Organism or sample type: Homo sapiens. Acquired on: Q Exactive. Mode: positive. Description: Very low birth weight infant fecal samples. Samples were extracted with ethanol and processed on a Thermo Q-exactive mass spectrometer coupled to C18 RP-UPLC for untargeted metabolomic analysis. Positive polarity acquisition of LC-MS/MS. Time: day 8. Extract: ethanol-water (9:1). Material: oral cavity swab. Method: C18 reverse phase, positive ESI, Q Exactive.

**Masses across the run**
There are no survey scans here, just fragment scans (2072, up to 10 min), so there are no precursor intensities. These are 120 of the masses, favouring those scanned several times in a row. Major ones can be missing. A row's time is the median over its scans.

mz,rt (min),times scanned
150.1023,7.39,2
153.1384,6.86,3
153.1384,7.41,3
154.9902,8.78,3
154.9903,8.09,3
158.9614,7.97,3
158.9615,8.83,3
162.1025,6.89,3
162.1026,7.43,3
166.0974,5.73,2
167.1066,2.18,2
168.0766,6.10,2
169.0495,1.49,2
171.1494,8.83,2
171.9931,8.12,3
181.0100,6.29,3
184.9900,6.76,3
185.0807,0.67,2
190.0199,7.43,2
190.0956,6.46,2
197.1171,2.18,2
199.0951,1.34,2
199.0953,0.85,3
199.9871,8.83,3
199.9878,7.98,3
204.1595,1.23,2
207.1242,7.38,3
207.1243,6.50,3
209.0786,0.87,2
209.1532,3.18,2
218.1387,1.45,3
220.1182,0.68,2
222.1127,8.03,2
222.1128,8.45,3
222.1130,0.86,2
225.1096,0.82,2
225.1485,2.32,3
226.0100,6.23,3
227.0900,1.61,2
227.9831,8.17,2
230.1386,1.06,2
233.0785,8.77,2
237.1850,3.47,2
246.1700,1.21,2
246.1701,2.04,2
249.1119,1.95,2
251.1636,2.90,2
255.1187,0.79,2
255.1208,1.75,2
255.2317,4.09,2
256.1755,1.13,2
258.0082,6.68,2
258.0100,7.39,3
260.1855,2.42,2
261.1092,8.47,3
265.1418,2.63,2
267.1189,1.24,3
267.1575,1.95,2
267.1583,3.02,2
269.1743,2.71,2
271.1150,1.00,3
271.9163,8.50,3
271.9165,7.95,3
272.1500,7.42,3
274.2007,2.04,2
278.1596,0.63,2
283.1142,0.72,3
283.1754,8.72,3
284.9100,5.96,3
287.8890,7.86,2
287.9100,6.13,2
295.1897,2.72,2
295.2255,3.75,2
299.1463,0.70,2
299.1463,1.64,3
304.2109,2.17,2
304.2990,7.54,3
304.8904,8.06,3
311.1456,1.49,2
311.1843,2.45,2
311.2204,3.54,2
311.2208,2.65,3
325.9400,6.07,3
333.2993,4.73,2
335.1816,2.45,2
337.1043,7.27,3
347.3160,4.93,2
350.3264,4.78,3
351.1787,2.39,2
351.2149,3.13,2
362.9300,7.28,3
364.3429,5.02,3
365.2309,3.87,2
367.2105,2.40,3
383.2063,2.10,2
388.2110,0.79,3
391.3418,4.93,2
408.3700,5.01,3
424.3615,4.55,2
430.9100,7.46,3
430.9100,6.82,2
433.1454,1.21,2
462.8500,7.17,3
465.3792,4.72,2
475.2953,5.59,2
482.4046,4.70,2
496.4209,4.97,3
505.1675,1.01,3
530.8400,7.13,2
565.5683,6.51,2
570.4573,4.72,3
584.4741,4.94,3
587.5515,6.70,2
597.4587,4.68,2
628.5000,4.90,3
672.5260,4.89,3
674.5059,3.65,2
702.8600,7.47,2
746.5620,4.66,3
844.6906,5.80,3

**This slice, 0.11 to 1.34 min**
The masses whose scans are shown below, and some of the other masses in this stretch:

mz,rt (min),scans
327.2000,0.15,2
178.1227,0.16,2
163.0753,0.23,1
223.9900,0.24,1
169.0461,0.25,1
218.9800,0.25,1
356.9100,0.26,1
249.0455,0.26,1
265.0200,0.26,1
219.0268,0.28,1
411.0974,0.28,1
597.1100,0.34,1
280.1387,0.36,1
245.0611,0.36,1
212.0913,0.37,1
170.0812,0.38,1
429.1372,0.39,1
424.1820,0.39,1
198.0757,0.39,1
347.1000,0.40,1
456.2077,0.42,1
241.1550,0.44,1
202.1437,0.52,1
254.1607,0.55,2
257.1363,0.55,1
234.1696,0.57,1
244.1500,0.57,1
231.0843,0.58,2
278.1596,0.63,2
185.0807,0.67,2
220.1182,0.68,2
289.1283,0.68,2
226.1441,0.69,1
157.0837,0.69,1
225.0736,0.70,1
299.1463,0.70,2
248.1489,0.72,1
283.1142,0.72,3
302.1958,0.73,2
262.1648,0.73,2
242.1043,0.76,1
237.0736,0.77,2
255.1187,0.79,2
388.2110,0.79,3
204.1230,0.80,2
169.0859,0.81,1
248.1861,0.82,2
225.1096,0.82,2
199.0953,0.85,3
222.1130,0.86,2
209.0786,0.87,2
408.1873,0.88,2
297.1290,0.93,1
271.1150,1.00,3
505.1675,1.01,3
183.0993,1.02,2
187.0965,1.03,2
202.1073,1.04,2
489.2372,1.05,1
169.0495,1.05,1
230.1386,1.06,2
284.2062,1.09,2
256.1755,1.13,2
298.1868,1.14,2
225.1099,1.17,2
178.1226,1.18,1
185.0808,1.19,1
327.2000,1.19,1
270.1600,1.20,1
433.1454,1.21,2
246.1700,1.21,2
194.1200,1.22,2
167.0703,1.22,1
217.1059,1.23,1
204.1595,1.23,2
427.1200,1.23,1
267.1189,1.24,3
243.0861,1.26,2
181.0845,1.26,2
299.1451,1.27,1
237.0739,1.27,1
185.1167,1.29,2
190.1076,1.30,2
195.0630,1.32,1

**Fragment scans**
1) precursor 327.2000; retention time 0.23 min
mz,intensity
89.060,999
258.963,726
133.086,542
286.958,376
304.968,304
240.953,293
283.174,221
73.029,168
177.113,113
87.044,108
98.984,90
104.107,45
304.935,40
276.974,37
Likely heptaethylene glycol, OCCOCCOCCOCCOCCOCCOCCO (C14H30O8, [M+H]+). A better scan would help confirm this.
Possible structures for C14H30O8 [M+H]+ (probability):
heptaethylene glycol, OCCOCCOCCOCCOCCOCCOCCO (77%)
something else (23%)
Peaks:
73.029 = C3H5O2+
87.044 = C4H7O2+
89.060 = C4H9O2+ (piece *CCOCCO)
133.086 = C6H13O3+ (piece *CCOCCOCCO)
177.113 = C8H17O4+ (piece *CCOCCOCCOCCO)
283.174 = C12H27O7+ loss of C2H4O

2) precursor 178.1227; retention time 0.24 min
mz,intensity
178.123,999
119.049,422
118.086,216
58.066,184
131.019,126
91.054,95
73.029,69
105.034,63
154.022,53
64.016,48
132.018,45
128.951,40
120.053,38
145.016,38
[M]+ of C11H16NO; best candidate, uncertain: trimethyl(phenacyl)azanium, C[N+](C)(C)CC(=O)c1ccccc1.
Possible structures for C11H16NO [M]+ (probability):
trimethyl(phenacyl)azanium, C[N+](C)(C)CC(=O)c1ccccc1 (58%)
something else (42%)
Peaks:
58.066 = C3H8N+
91.054 = C7H7+ loss of C4H9NO
105.034 = C7H5O+ loss of C4H11N
119.049 = C8H7O+ loss of C3H9N
178.123 = C11H16NO+ (precursor)

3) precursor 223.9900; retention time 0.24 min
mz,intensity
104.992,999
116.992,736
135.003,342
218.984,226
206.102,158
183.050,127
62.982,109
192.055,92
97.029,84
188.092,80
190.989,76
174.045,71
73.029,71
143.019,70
Reads as inorganic or metal-containing ion. A better scan would help confirm this.

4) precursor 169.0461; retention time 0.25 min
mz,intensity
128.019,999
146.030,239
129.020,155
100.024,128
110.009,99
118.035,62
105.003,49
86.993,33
Reads as magnesium adduct ion (MgC5H9N2O3+).

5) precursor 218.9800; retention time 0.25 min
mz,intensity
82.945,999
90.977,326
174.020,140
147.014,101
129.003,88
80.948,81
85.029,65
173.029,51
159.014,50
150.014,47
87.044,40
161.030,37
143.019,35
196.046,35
Reads as inorganic or metal-containing ion. A better scan would help confirm this.

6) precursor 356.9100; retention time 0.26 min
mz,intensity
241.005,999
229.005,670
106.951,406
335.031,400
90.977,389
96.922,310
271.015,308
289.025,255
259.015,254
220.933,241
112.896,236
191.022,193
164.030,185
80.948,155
Reads as inorganic or metal-containing ion. A better scan would help confirm this.

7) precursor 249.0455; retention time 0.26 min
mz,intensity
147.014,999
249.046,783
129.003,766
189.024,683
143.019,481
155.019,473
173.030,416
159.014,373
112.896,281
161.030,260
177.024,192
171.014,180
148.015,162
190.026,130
Neutral losses: C2H4O2 to 189.024. Tentative formulas, best first: C6H9N4O7+ 0.14.

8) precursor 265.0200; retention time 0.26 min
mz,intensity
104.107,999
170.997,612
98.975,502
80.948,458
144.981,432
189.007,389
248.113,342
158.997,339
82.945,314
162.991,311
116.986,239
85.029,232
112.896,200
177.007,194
Unassigned.

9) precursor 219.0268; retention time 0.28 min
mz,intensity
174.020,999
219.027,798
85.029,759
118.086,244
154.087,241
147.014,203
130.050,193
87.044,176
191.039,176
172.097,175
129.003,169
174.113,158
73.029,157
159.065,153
Best ion formula, uncertain: C6H12KO6+. A better scan would help confirm this. Much of the strong signal is not assigned to this ion.

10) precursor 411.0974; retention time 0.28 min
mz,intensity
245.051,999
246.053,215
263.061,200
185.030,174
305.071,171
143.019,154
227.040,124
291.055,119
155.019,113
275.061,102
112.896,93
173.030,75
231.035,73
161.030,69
Tentative formulas, best first: C15H25O9P2+ 0.35.

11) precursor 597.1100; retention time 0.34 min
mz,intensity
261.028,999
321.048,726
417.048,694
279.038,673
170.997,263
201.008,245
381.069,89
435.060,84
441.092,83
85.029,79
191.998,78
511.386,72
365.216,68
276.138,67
Neutral losses: C6H12O6 to 417.048. Low-mass fragments fit 85.029 C4H5O2+.

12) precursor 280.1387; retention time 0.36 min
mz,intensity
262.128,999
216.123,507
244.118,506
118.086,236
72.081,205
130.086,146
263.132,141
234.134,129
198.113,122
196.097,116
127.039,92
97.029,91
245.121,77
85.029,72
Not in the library, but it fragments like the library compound (CC(C)CC(NC(C=O)C(O)C(O)C(O)CO)C(=O)O) offset by -14.0157 = -CH2. Likely C11H21NO7, observed as [M+H]+. Treat the relationship as a lead only.
Peaks:
72.081 = C4H10N+
85.029 = C4H5O2+
97.029 = C5H5O2+
118.086 = C5H12NO2+
127.039 = C6H7O3+
196.097 = C10H14NO3+
198.113 = C10H16NO3+
216.123 = C10H18NO4+ loss of CH2O2 + H2O
234.134 = C10H20NO5+ loss of CH2O2
244.118 = C11H18NO5+ loss of 2 H2O
262.128 = C11H20NO6+ loss of H2O

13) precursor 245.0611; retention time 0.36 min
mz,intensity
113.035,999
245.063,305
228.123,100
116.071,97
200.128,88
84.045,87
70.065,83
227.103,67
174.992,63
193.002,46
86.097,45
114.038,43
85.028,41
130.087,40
Best ion formula, uncertain: C8H14NaO7+. A better scan would help confirm this. Much of the strong signal is not assigned to this ion.

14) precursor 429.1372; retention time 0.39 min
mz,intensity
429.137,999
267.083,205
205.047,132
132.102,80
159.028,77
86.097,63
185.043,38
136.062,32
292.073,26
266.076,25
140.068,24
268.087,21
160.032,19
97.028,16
Neutral losses: C6H10O5 to 267.083. Low-mass fragments fit 86.097 C5H12N+.

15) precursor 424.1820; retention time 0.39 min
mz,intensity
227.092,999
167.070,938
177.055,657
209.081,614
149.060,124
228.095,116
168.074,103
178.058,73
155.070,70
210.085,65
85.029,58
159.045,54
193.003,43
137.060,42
Ion C17H30NO11+, likely [M+NH4]+ of C17H26O11; structure open.
Possible structures for C17H26O11 [M+NH4]+ (probability):
COc1cc(C(O)C(O)CO)cc(OC)c1OC1OC(CO)C(O)C(O)C1O (15%)
COc1cc(C(O)C(CO)OC2OC(CO)C(O)C(O)C2O)cc(OC)c1O (13%)
COc1cc(C(OC2OC(CO)C(O)C(O)C2O)C(O)CO)cc(OC)c1O (12%)
COc1cc(C(O)C(O)COC2OC(CO)C(O)C(O)C2O)cc(OC)c1O (3%)
something else (57%)
Peaks:
85.029 = C4H5O2+
137.060 = C8H9O2+
149.060 = C9H9O2+
155.070 = C8H11O3+
159.045 = C10H7O2+
167.070 = C9H11O3+
177.055 = C10H9O3+
209.081 = C11H13O4+
227.092 = C11H15O5+

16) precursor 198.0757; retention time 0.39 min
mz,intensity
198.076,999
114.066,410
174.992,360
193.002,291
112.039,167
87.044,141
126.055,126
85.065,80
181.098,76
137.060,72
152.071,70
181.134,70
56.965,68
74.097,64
Reads as calcium adduct ion (CaC3H16N3O4+).

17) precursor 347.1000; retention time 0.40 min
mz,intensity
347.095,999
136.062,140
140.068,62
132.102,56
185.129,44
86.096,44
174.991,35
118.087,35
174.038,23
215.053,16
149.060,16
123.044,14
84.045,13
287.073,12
Low-mass fragments fit 118.087 C5H12NO2+, 86.096 C5H12N+, 84.045 C4H6NO+.

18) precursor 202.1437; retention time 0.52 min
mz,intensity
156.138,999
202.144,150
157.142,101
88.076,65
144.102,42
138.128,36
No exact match. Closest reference: a known compound, CCC(C)C(NCC(O)C(O)CO)C(=O)O ([M+H]+ 236.1492), shifted by -34.0055 (-H2O2). So [M+H]+ of C10H19NO3. Likely change: H2O2 fewer. The scaffold is a hypothesis.
Peaks:
138.128 = C9H16N+ loss of CH2O2 + H2O
144.102 = C7H14NO2+ loss of C3H6O
156.138 = C9H18NO+ loss of CH2O2
202.144 = C10H20NO3+ (precursor)

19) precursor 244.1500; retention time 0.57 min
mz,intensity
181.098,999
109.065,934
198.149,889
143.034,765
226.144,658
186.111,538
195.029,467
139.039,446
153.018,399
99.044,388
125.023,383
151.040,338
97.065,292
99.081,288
No annotation.

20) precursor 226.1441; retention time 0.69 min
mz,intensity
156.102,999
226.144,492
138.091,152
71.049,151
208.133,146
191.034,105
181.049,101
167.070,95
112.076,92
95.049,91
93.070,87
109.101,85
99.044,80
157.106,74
Ion C12H20NO3+, likely [M+H]+ of C12H19NO3; structure open.
Peaks:
71.049 = C4H7O+
93.070 = C7H9+
95.049 = C6H7O+
99.044 = C5H7O2+
109.101 = C8H13+
112.076 = C6H10NO+
138.091 = C8H12NO+ loss of C4H8O2
156.102 = C8H14NO2+ loss of C4H6O
167.070 = C9H11O3+ loss of C3H9N
208.133 = C12H18NO2+ loss of H2O
226.144 = C12H20NO3+ (precursor)

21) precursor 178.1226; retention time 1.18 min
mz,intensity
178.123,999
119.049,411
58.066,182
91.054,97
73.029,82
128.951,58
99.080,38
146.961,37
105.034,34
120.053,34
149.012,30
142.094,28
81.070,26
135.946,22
Ion C11H16NO+, likely [M]+ of C11H16NO; structure open.
Possible structures for C11H16NO [M]+ (probability):
trimethyl(phenacyl)azanium, C[N+](C)(C)CC(=O)c1ccccc1 (51%)
something else (49%)
Peaks:
58.066 = C3H8N+
81.070 = C6H9+ loss of C5H7NO
91.054 = C7H7+ loss of C4H9NO
99.080 = C6H11O+ loss of C5H5N
105.034 = C7H5O+ loss of C4H11N
119.049 = C8H7O+ loss of C3H9N
178.123 = C11H16NO+ (precursor)

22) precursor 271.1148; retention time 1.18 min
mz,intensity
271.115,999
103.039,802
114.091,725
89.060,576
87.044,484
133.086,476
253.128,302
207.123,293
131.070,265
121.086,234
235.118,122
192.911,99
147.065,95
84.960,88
Best ion formula, uncertain: C11H20NaO6+. A better scan would help confirm this.
Peaks:
87.044 = C4H7O2+
89.060 = C4H9O2+
103.039 = C4H7O3+
121.086 = C5H13O3+
131.070 = C6H11O3+
133.086 = C6H13O3+
147.065 = C6H11O4+
207.123 = C9H19O5+ loss of C2HNaO
235.118 = C10H19O6+ loss of CHNa
271.115 = C11H20NaO6+ (precursor)

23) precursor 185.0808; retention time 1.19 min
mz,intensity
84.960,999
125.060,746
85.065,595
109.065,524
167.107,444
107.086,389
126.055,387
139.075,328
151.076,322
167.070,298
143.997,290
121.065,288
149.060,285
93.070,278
Ion C9H13O4+, likely [M+H]+ of C9H12O4; structure open.
Peaks:
85.065 = C5H9O+
93.070 = C7H9+ loss of C2H4O4
107.086 = C8H11+ loss of CH2O4
109.065 = C7H9O+ loss of C2H4O3
121.065 = C8H9O+ loss of CH2O2 + H2O
125.060 = C7H9O2+ loss of C2H4O2
139.075 = C8H11O2+ loss of CH2O2
149.060 = C9H9O2+ loss of 2 H2O
167.070 = C9H11O3+ loss of H2O

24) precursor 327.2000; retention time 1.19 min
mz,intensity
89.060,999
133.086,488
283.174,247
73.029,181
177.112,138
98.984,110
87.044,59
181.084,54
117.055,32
[M+H]+ of C14H30O8; best candidate, uncertain: heptaethylene glycol, OCCOCCOCCOCCOCCOCCOCCO. Likely class: Organooxygen compounds.
Possible structures for C14H30O8 [M+H]+ (probability):
heptaethylene glycol, OCCOCCOCCOCCOCCOCCOCCO (59%)
something else (41%)
Peaks:
73.029 = C3H5O2+
87.044 = C4H7O2+
89.060 = C4H9O2+
133.086 = C6H13O3+
177.112 = C8H17O4+
283.174 = C12H27O7+ loss of C2H4O

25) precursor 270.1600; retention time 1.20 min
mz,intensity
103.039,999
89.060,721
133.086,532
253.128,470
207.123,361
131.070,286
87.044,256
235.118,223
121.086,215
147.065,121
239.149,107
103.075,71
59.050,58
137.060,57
Low-mass fragments fit 121.086 C5H13O3+, 89.060 C4H9O2+, 59.050 C3H7O+.

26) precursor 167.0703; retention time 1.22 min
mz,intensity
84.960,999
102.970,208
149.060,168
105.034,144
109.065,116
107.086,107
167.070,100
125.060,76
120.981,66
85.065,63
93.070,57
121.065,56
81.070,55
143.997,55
Appears at about the same time as scan 23, and the two masses fit one molecule, C9H12O4, as [M+H]+ there and [M+H-H2O]+ here. The ion is then C9H11O3+.

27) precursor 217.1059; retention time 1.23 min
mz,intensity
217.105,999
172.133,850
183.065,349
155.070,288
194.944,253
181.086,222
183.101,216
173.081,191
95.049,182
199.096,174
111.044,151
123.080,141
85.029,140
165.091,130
Best ion formula, uncertain: C10H17O5+. A better scan would help confirm this.
Peaks:
85.029 = C4H5O2+
95.049 = C6H7O+
111.044 = C6H7O2+
123.080 = C8H11O+ loss of C2H6O4
155.070 = C8H11O3+ loss of C2H6O2
173.081 = C8H13O4+ loss of C2H4O
181.086 = C10H13O3+ loss of 2 H2O
183.065 = C9H11O4+
199.096 = C10H15O4+ loss of H2O
217.105 = C10H17O5+ (precursor)

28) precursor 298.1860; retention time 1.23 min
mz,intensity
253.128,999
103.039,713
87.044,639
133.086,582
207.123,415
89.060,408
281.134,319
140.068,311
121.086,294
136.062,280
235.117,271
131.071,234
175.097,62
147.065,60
Composition C12H28NO7+; not identified further. A better scan would help confirm this.
Peaks:
87.044 = C4H7O2+
89.060 = C4H9O2+
103.039 = C4H7O3+
121.086 = C5H13O3+
131.071 = C6H11O3+
133.086 = C6H13O3+
147.065 = C6H11O4+
207.123 = C9H19O5+ loss of C3H9NO2
235.117 = C10H19O6+
253.128 = C10H21O7+ loss of C2H7N

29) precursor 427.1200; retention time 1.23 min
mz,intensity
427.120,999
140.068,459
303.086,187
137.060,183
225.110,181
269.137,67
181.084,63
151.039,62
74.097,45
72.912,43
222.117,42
Ion C17H24NaO11+, likely [M+Na]+ of C17H24O11; structure open. This ion alone may not settle the call.
Peaks:
137.060 = C8H9O2+
151.039 = C8H7O3+
181.084 = C8H14NaO3+
225.110 = C10H18NaO4+
427.120 = C17H24NaO11+ (precursor)

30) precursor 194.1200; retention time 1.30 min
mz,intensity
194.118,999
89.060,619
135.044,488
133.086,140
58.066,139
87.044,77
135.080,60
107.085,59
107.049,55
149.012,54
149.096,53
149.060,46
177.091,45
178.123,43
Ion C11H16NO2+, likely [M+H]+ of C11H15NO2; structure open.
Peaks:
58.066 = C3H8N+
87.044 = C4H7O2+
107.049 = C7H7O+ loss of C4H9NO
107.085 = C8H11+ loss of C3H5NO2
135.044 = C8H7O2+ loss of C3H9N
135.080 = C9H11O+ loss of C2H5NO
149.060 = C9H9O2+ loss of C2H7N
149.096 = C10H13O+ loss of CH3NO
177.091 = C11H13O2+ loss of NH3
194.118 = C11H16NO2+ (precursor)

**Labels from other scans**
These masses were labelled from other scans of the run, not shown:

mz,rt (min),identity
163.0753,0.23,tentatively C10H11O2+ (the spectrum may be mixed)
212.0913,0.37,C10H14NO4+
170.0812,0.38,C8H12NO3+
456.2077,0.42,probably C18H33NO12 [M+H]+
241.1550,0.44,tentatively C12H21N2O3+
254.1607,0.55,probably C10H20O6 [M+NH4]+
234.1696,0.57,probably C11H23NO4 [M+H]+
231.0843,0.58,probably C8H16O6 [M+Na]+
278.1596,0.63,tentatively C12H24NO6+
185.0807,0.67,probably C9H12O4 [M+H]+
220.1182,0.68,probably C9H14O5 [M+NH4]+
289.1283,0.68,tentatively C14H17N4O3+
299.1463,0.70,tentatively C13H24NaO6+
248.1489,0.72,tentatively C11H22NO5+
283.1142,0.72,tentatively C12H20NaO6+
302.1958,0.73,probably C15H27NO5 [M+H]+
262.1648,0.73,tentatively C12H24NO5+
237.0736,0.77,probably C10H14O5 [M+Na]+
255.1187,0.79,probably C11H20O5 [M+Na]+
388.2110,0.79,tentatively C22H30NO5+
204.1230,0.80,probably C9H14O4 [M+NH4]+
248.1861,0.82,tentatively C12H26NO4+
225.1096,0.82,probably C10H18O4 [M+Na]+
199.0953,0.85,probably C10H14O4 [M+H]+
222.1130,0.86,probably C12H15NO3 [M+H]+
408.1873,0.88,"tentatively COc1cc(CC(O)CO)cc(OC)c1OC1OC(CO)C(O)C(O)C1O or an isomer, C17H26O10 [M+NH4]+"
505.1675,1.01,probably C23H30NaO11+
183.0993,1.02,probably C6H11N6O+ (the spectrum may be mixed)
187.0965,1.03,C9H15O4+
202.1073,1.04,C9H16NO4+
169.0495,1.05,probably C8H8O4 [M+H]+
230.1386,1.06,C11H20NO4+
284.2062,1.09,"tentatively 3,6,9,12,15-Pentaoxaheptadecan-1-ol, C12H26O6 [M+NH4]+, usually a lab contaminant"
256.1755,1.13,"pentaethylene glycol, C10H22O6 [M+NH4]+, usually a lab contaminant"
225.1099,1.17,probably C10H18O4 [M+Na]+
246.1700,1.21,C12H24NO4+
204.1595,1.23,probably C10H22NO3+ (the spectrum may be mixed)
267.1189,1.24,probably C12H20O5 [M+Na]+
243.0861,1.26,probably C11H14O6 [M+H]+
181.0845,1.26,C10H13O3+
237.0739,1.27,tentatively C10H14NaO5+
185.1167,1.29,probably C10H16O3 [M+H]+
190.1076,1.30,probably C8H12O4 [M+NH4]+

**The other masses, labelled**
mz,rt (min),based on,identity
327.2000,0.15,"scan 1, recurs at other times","likely heptaethylene glycol, C14H30O8 [M+H]+, usually a lab contaminant (perhaps background, or a peak's tail)"
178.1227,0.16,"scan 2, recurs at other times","tentatively trimethyl(phenacyl)azanium, C11H16NO [M]+ (perhaps background, or a peak's tail)"
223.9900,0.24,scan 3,probably an inorganic or metal-containing ion
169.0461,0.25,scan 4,probably a magnesium adduct ion
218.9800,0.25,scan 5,probably an inorganic or metal-containing ion
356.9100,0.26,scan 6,probably an inorganic or metal-containing ion
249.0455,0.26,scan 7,no label
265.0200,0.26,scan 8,no label
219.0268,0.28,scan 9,tentatively C6H12KO6+ (the spectrum may be mixed)
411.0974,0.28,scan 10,no label
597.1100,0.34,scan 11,no label
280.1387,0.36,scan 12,probably C11H21NO7 [M+H]+
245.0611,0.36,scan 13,tentatively C8H14NaO7+ (the spectrum may be mixed)
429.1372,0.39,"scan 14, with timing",probably [M+Na]+ of the molecule that gives 424.1820 (C17H26O11)
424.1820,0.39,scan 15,probably C17H26O11 [M+NH4]+
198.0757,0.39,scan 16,probably a calcium adduct ion
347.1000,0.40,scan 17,no label
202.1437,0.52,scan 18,probably C10H19NO3 [M+H]+
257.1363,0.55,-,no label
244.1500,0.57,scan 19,no label
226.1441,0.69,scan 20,probably C12H19NO3 [M+H]+
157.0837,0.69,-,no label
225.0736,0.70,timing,probably [M+Na]+ of the molecule that gives 220.1182 (C9H14O5)
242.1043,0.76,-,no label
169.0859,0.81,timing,probably [M+H-H2O]+ of the molecule that gives 204.1230 (C9H14O4)
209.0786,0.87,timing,probably [M+Na]+ of the molecule that gives 204.1230 (C9H14O4)
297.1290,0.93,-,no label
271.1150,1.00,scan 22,tentatively C11H20NaO6+
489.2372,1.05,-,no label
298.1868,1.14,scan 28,probably C12H28NO7+
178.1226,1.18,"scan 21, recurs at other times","probably C11H16NO [M]+ (perhaps background, or a peak's tail)"
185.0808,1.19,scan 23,probably C9H12O4 [M+H]+
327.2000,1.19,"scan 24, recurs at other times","tentatively heptaethylene glycol, C14H30O8 [M+H]+, usually a lab contaminant (perhaps background, or a peak's tail)"
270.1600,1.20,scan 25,no label
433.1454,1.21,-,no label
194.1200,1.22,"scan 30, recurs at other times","probably C11H15NO2 [M+H]+ (perhaps background, or a peak's tail)"
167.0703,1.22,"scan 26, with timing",probably [M+H-H2O]+ of the molecule that gives 185.0808 (C9H12O4)
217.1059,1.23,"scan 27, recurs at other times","tentatively C10H17O5+ (perhaps background, or a peak's tail)"
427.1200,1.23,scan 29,probably C17H24O11 [M+Na]+
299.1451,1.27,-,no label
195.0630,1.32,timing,probably [M+Na]+ of the molecule that gives 190.1076 (C8H12O4)

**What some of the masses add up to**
- At 0.39 min, 2 masses probably come from one molecule, C17H26O11: 424.1820 [M+NH4]+ and 429.1372 [M+Na]+.
- At 0.68 min, 2 masses probably come from one molecule, C9H14O5: 220.1182 [M+NH4]+ and 225.0736 [M+Na]+.
- At 0.80 min, 3 masses probably come from one molecule, C9H14O4: 204.1230 [M+NH4]+, 209.0786 [M+Na]+ and 169.0859 [M+H-H2O]+.
- At 1.19 min, 2 masses probably come from one molecule, C9H12O4: 185.0808 [M+H]+ and 167.0703 [M+H-H2O]+.
- At 1.30 min, 2 masses probably come from one molecule, C8H12O4: 190.1076 [M+NH4]+ and 195.0630 [M+Na]+.